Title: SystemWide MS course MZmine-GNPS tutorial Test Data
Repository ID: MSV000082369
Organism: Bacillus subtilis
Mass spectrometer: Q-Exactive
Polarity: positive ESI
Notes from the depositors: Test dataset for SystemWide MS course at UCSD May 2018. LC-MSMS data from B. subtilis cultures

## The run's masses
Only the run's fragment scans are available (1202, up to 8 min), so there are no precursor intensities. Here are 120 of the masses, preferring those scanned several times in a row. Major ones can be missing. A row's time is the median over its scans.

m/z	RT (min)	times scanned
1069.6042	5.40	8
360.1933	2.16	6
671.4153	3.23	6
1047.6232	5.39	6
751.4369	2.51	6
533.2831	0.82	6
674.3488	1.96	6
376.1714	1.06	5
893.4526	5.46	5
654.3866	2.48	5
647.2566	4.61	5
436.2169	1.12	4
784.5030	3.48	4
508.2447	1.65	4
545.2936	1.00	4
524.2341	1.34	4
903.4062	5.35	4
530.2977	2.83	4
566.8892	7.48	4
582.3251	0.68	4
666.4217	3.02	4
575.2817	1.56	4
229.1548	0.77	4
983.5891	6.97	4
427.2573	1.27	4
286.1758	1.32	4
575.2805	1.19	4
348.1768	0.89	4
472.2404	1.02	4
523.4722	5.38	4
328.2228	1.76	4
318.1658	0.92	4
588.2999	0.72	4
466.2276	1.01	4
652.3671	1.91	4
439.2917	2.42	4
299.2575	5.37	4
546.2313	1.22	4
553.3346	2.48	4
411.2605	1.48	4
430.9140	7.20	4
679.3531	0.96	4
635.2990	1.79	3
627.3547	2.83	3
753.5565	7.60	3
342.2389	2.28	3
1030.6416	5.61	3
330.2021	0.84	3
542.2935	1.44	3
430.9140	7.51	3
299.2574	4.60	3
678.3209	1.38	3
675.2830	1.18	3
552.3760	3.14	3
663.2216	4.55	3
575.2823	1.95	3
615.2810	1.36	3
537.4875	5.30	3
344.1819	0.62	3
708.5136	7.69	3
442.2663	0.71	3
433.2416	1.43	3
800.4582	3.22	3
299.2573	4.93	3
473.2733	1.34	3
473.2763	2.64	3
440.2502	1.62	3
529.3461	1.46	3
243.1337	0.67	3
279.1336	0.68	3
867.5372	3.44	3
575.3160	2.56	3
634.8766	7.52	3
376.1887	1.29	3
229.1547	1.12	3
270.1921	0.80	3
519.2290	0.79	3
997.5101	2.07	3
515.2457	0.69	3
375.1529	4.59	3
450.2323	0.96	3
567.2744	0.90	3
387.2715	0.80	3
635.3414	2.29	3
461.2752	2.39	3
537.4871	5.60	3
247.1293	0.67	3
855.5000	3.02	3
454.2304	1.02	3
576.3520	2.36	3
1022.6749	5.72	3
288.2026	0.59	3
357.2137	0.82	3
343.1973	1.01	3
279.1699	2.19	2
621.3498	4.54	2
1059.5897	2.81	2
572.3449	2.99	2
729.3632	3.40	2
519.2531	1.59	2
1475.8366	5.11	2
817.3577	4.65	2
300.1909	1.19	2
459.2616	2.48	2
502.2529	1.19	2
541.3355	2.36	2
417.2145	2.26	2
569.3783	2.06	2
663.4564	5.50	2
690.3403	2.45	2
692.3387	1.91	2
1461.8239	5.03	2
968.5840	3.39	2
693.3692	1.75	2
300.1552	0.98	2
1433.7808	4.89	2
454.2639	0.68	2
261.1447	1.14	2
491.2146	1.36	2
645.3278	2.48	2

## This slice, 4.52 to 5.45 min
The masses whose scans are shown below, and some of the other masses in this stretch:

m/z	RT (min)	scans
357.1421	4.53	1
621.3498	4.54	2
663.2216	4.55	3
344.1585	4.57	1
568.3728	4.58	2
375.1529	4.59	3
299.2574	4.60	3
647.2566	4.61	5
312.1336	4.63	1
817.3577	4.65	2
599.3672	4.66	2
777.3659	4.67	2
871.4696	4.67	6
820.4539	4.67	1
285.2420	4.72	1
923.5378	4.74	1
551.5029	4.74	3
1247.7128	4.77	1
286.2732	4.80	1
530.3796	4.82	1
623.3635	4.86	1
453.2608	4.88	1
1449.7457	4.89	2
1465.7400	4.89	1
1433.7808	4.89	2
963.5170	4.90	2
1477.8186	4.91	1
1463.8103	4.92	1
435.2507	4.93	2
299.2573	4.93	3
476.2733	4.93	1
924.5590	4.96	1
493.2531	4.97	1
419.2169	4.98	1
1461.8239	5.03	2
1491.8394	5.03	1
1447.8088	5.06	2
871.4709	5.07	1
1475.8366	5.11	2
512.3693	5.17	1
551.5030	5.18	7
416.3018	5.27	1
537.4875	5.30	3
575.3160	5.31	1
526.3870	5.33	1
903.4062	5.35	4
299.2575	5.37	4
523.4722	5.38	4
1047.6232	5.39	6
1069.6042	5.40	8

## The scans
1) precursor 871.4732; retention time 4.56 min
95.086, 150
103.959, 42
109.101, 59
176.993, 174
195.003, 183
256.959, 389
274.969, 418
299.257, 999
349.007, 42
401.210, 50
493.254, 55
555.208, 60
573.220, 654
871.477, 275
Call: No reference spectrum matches. No confident formula. Small ions: 109.101 C8H13+, 95.086 C7H11+.

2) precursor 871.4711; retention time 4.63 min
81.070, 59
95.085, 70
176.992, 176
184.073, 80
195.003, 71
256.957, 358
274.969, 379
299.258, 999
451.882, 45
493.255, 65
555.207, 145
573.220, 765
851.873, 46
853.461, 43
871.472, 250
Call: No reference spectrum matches. No confident formula. Small ions: 95.085 C7H11+, 81.070 C6H9+.

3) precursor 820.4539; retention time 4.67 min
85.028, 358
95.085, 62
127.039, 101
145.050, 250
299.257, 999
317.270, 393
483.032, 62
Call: Best ion formula, uncertain: C36H70NO19+. Estimated probability 0.69.
Fragment ions: m/z 85.028 C4H5O2+; m/z 95.085 C7H11+; m/z 127.039 C6H7O3+; m/z 145.050 C6H9O4+; m/z 299.257 C18H35O3+; m/z 317.270 C18H37O4+

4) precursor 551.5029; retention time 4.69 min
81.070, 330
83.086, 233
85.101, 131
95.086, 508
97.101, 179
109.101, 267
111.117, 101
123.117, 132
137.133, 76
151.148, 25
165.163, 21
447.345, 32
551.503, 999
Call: Best ion formula, uncertain: C35H67O4+. Estimated probability 0.70. Class: Glycerolipids.
Fragment ions: m/z 81.070 C6H9+; m/z 83.086 C6H11+; m/z 85.101 C6H13+; m/z 95.086 C7H11+; m/z 97.101 C7H13+; m/z 109.101 C8H13+; m/z 111.117 C8H15+; m/z 123.117 C9H15+; m/z 137.133 C10H17+; m/z 151.148 C11H19+; m/z 165.163 C12H21+; m/z 551.503 C35H67O4+ precursor

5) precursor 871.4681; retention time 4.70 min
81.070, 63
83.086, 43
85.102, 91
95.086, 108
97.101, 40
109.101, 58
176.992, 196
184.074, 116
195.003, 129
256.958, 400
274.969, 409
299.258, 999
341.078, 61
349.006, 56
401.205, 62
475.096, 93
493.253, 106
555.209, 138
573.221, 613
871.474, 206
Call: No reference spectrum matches. No confident formula. Small ions: 109.101 C8H13+, 95.086 C7H11+, 85.102 C6H13+, 81.070 C6H9+.

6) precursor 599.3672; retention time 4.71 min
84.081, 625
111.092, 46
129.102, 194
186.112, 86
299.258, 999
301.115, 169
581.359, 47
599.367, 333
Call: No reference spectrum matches. Formula candidates: C34H51N2O7+, score 0.14. Small ions: 129.102 C6H13N2O+, 84.081 C5H10N+. Often a marker: 84.081 (lysine or pipecolate immonium); isomers are possible.

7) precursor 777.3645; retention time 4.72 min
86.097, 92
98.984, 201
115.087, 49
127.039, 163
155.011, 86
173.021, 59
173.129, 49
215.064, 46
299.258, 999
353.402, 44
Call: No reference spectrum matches. No confident formula. Small ions: 127.039 C6H7O3+, 86.097 C5H12N+.

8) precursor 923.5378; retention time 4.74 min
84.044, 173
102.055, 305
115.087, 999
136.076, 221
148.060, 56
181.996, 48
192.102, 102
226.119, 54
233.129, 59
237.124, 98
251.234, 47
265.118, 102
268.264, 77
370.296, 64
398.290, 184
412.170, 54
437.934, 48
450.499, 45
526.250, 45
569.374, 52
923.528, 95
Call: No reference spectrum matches. No confident formula. Small ions: 136.076 C8H10NO+, 115.087 C5H11N2O+, 102.055 C4H8NO2+, 84.044 C4H6NO+. Often a marker: 136.076 (tyrosine immonium), 84.044 (glutamate or glutamine fragment); isomers are possible.

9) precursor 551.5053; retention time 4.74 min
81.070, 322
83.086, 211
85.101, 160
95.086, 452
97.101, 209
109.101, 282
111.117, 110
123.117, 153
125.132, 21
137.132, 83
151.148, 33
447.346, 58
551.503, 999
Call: Best ion formula, uncertain: C35H67O4+. Estimated probability 0.70. Class: Glycerolipids.
Fragment ions: m/z 81.070 C6H9+; m/z 83.086 C6H11+; m/z 85.101 C6H13+; m/z 95.086 C7H11+; m/z 97.101 C7H13+; m/z 109.101 C8H13+; m/z 111.117 C8H15+; m/z 123.117 C9H15+; m/z 125.132 C9H17+; m/z 137.132 C10H17+; m/z 151.148 C11H19+; m/z 551.503 C35H67O4+ precursor

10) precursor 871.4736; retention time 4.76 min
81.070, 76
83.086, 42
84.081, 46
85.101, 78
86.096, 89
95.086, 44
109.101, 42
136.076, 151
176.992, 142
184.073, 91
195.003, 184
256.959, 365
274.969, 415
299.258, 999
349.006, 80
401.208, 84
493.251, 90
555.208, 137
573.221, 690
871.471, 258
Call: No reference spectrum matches. No confident formula. Small ions: 136.076 C8H10NO+, 86.096 C5H12N+, 85.101 C6H13+, 81.070 C6H9+. Often a marker: 136.076 (tyrosine immonium); isomers are possible.

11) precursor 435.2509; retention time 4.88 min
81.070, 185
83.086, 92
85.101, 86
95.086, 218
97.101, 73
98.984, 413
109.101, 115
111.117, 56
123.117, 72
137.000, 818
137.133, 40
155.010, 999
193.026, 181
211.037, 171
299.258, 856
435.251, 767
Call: Tentatively the lipid LPG 15:0 (C21H43O9P, [M+H-2H2O]+). Estimated probability 0.62.
Fragment ions: m/z 81.070 C6H9+; m/z 83.086 C6H11+; m/z 85.101 C6H13+; m/z 95.086 C7H11+; m/z 97.101 C7H13+; m/z 98.984 H4O4P+; m/z 109.101 C8H13+; m/z 111.117 C8H15+; m/z 123.117 C9H15+; m/z 137.000 C3H6O4P+; m/z 137.133 C10H17+; m/z 155.010 C3H8O5P+; m/z 193.026 C6H10O5P+; m/z 211.037 C6H12O6P+; m/z 299.258 C18H35O3+; m/z 435.251 C21H40O7P+ precursor

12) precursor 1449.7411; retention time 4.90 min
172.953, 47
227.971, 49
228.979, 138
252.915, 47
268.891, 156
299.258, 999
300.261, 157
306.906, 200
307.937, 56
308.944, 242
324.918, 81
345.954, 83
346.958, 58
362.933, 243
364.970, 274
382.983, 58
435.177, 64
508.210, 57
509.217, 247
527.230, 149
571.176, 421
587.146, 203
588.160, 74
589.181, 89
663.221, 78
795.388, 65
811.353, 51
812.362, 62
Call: Best ion formula, uncertain: C74H113O28+.

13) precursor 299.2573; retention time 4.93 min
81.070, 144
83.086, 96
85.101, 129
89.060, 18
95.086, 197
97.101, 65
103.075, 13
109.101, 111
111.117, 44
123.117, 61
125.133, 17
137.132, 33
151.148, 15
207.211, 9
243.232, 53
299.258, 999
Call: Tentatively the lipid MG 15:0 (C18H36O4, [M+H-H2O]+). Estimated probability 0.63.
Fragment ions: m/z 81.070 C6H9+; m/z 83.086 C6H11+; m/z 85.101 C6H13+; m/z 95.086 C7H11+; m/z 97.101 C7H13+; m/z 103.075 C5H11O2+; m/z 109.101 C8H13+; m/z 111.117 C8H15+; m/z 123.117 C9H15+; m/z 125.133 C9H17+; m/z 137.132 C10H17+; m/z 151.148 C11H19+; m/z 207.211 C15H27+; m/z 243.232 C15H31O2+; m/z 299.258 C18H35O3+ precursor

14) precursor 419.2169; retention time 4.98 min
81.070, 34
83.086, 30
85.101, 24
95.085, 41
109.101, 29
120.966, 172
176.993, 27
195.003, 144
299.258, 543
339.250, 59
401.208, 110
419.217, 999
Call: Composition C18H37NaO7P+; not identified further.

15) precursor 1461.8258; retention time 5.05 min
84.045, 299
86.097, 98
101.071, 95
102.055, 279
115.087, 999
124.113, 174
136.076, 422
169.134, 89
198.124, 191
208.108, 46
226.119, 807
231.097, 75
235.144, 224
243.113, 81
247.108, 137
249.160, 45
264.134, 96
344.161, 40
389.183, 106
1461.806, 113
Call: [M+H]+ of C73H112N12O19; a weak lead is CCC(C)C1NC(=O)C(Cc2ccc(O)cc2)NC(=O)C(CCC(N)=O)NC(=O)C2CCCN2C(=O)C(C(C)C)NC(=O)C(CCC(=O)O)NC(=O)C(C(C)O)NC(=O)C(NC(=O)C(CCCN)NC(=O)C(CCC(=O)O)NC(=O)CCCCCCCCCCCC(C)C)Cc2ccc(cc2)OC1=O or something close to it. Estimated probability 0.52. Class: Peptidomimetics.
Fragment ions: m/z 84.045 C4H6NO+; m/z 86.097 C5H12N+; m/z 101.071 C4H9N2O+; m/z 102.055 C4H8NO2+; m/z 115.087 C5H11N2O+; m/z 124.113 C8H14N+; m/z 136.076 C8H10NO+; m/z 169.134 C9H17N2O+; m/z 198.124 C9H16N3O2+; m/z 208.108 C10H14N3O2+; m/z 226.119 C10H16N3O3+; m/z 231.097 C9H15N2O5+; m/z 235.144 C13H19N2O2+; m/z 243.113 C14H15N2O2+; m/z 247.108 C13H15N2O3+; m/z 249.160 C14H21N2O2+; m/z 264.134 C13H18N3O3+

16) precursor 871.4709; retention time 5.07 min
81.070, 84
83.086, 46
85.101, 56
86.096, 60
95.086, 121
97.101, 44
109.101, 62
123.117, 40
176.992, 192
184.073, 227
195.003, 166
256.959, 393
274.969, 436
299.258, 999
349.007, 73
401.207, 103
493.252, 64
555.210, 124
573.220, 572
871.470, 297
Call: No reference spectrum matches. No confident formula. Small ions: 109.101 C8H13+, 95.086 C7H11+, 86.096 C5H12N+, 85.101 C6H13+, 81.070 C6H9+.

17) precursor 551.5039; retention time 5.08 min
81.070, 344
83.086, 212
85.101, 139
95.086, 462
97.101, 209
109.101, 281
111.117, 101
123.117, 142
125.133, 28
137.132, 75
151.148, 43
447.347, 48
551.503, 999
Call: Best ion formula, uncertain: C35H67O4+. Estimated probability 0.70. Class: Glycerolipids.
Fragment ions: m/z 81.070 C6H9+; m/z 83.086 C6H11+; m/z 85.101 C6H13+; m/z 95.086 C7H11+; m/z 97.101 C7H13+; m/z 109.101 C8H13+; m/z 111.117 C8H15+; m/z 123.117 C9H15+; m/z 125.133 C9H17+; m/z 137.132 C10H17+; m/z 151.148 C11H19+; m/z 551.503 C35H67O4+ precursor

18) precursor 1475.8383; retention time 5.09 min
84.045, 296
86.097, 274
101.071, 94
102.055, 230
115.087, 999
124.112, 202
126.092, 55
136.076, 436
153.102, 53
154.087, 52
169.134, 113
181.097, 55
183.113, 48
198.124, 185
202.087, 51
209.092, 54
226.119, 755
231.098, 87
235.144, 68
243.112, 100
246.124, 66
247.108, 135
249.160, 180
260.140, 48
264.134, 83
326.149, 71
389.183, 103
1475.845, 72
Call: [M+H]+ of C74H114N12O19; a weak lead is CCC(C)CCCCCCCCCCCCC(=O)NC(CCC(=O)O)C(=O)NC(CCCN)C(=O)NC1Cc2ccc(cc2)OC(=O)C(C(C)CC)NC(=O)C(Cc2ccc(O)cc2)NC(=O)C(CCC(N)=O)NC(=O)C2CCCN2C(=O)C(C)(C)NC(=O)C(CCC(=O)O)NC(=O)C(C(C)O)NC1=O or something close to it. Estimated probability 0.52. Class: Peptidomimetics.
Fragment ions: m/z 84.045 C4H6NO+; m/z 86.097 C5H12N+; m/z 101.071 C4H9N2O+; m/z 102.055 C4H8NO2+; m/z 115.087 C5H11N2O+; m/z 124.112 C8H14N+; m/z 126.092 C7H12NO+; m/z 136.076 C8H10NO+; m/z 153.102 C8H13N2O+; m/z 154.087 C8H12NO2+; m/z 169.134 C9H17N2O+; m/z 181.097 C9H13N2O2+; m/z 183.113 C9H15N2O2+; m/z 198.124 C9H16N3O2+; m/z 202.087 C12H12NO2+; m/z 209.092 C10H13N2O3+; m/z 226.119 C10H16N3O3+; m/z 231.098 C9H15N2O5+; m/z 235.144 C13H19N2O2+; m/z 243.112 C14H15N2O2+; m/z 246.124 C13H16N3O2+; m/z 247.108 C13H15N2O3+; m/z 249.160 C14H21N2O2+; m/z 260.140 C14H18N3O2+; m/z 264.134 C13H18N3O3+; m/z 1475.845 C74H115N12O19+ precursor

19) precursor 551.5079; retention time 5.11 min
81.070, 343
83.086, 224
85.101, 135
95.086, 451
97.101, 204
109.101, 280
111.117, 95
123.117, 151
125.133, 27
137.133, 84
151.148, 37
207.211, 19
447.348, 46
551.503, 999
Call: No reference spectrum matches. No confident formula. Small ions: 151.148 C11H19+, 137.133 C10H17+, 125.133 C9H17+, 123.117 C9H15+, 111.117 C8H15+, 109.101 C8H13+, 97.101 C7H13+, 95.086 C7H11+, 85.101 C6H13+, 83.086 C6H11+, 81.070 C6H9+.

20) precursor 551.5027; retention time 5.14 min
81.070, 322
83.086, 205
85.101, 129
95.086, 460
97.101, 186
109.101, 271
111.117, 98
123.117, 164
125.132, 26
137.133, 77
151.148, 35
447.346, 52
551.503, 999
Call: Best ion formula, uncertain: C35H67O4+. Estimated probability 0.70. Class: Glycerolipids.
Fragment ions: m/z 81.070 C6H9+; m/z 83.086 C6H11+; m/z 85.101 C6H13+; m/z 95.086 C7H11+; m/z 97.101 C7H13+; m/z 109.101 C8H13+; m/z 111.117 C8H15+; m/z 123.117 C9H15+; m/z 125.132 C9H17+; m/z 137.133 C10H17+; m/z 151.148 C11H19+; m/z 551.503 C35H67O4+ precursor

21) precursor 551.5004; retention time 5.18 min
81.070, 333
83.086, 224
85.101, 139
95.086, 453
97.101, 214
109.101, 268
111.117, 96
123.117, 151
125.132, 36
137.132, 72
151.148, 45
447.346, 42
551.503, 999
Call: Best ion formula, uncertain: C35H67O4+.
Fragment ions: m/z 81.070 C6H9+; m/z 83.086 C6H11+; m/z 85.101 C6H13+; m/z 95.086 C7H11+; m/z 97.101 C7H13+; m/z 109.101 C8H13+; m/z 111.117 C8H15+; m/z 123.117 C9H15+; m/z 125.132 C9H17+; m/z 137.132 C10H17+; m/z 151.148 C11H19+; m/z 551.503 C35H67O4+ precursor

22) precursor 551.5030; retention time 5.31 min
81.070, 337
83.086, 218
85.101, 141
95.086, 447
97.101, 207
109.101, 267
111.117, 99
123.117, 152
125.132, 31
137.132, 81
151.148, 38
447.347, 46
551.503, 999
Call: Best ion formula, uncertain: C35H67O4+. Estimated probability 0.70. Class: Glycerolipids.
Fragment ions: m/z 81.070 C6H9+; m/z 83.086 C6H11+; m/z 85.101 C6H13+; m/z 95.086 C7H11+; m/z 97.101 C7H13+; m/z 109.101 C8H13+; m/z 111.117 C8H15+; m/z 123.117 C9H15+; m/z 125.132 C9H17+; m/z 137.132 C10H17+; m/z 151.148 C11H19+; m/z 551.503 C35H67O4+ precursor

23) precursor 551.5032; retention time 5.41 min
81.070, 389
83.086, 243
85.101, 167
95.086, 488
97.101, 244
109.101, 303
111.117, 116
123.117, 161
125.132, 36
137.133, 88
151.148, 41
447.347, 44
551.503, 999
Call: Best ion formula, uncertain: C35H67O4+. Estimated probability 0.70. Class: Glycerolipids.
Fragment ions: m/z 81.070 C6H9+; m/z 83.086 C6H11+; m/z 85.101 C6H13+; m/z 95.086 C7H11+; m/z 97.101 C7H13+; m/z 109.101 C8H13+; m/z 111.117 C8H15+; m/z 123.117 C9H15+; m/z 125.132 C9H17+; m/z 137.133 C10H17+; m/z 151.148 C11H19+; m/z 551.503 C35H67O4+ precursor

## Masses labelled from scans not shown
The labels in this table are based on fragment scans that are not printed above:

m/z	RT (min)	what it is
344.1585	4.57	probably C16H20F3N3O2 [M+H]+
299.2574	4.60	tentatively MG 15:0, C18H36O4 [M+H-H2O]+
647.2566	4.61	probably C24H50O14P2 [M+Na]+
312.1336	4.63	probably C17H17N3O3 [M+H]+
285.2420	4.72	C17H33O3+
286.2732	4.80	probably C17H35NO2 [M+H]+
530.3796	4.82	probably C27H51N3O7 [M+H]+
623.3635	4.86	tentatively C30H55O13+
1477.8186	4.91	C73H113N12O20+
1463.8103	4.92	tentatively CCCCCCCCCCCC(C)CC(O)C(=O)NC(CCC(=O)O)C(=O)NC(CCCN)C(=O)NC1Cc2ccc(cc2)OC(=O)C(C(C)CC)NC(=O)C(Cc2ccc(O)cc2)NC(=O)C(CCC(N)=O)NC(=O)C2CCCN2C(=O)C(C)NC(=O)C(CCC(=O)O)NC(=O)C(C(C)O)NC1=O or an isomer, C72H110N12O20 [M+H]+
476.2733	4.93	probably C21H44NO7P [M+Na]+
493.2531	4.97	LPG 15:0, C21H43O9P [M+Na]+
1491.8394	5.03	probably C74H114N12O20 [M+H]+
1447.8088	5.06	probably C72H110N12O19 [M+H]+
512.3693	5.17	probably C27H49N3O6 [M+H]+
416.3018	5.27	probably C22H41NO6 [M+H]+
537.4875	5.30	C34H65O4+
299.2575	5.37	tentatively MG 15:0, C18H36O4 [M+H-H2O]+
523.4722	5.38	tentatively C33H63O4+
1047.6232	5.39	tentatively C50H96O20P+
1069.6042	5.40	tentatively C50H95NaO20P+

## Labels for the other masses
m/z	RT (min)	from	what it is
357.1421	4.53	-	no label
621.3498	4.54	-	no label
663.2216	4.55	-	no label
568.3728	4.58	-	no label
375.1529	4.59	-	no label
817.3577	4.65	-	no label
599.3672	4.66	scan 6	no label
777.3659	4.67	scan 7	no label
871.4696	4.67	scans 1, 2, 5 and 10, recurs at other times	no label (perhaps background, or a peak's tail)
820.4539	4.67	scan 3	tentatively C36H70NO19+
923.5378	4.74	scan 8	no label
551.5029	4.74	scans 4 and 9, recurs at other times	tentatively C35H67O4+ (perhaps background, or a peak's tail)
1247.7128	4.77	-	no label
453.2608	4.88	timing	probably [M+H-H2O]+ of the molecule that gives 435.2507 (tentatively LPG 15:0)
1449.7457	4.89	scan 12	tentatively C74H113O28+
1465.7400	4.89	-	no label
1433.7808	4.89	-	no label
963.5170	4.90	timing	probably [2M+Na]+ of the molecule that gives 493.2531 (LPG 15:0)
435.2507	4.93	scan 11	tentatively LPG 15:0, C21H43O9P [M+H-2H2O]+
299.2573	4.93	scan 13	tentatively MG 15:0, C18H36O4 [M+H-H2O]+
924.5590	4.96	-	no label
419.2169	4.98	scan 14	probably C18H37NaO7P+
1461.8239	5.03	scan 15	tentatively CCC(C)C1NC(=O)C(Cc2ccc(O)cc2)NC(=O)C(CCC(N)=O)NC(=O)C2CCCN2C(=O)C(C(C)C)NC(=O)C(CCC(=O)O)NC(=O)C(C(C)O)NC(=O)C(NC(=O)C(CCCN)NC(=O)C(CCC(=O)O)NC(=O)CCCCCCCCCCCC(C)C)Cc2ccc(cc2)OC1=O or an isomer, C73H112N12O19 [M+H]+
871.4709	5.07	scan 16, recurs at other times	no label (perhaps background, or a peak's tail)
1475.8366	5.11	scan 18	tentatively CCC(C)CCCCCCCCCCCCC(=O)NC(CCC(=O)O)C(=O)NC(CCCN)C(=O)NC1Cc2ccc(cc2)OC(=O)C(C(C)CC)NC(=O)C(Cc2ccc(O)cc2)NC(=O)C(CCC(N)=O)NC(=O)C2CCCN2C(=O)C(C)(C)NC(=O)C(CCC(=O)O)NC(=O)C(C(C)O)NC1=O or an isomer, C74H114N12O19 [M+H]+
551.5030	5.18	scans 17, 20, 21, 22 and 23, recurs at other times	tentatively C35H67O4+ (perhaps background, or a peak's tail)
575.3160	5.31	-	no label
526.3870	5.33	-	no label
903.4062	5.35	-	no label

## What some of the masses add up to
- At 4.93 min, 2 masses probably come from one molecule, tentatively LPG 15:0 (C21H43O9P): 435.2507 [M+H-2H2O]+ and 453.2608 [M+H-H2O]+.
- At 4.97 min, 2 masses probably come from one molecule, LPG 15:0 (C21H43O9P): 493.2531 [M+Na]+ and 963.5170 [2M+Na]+.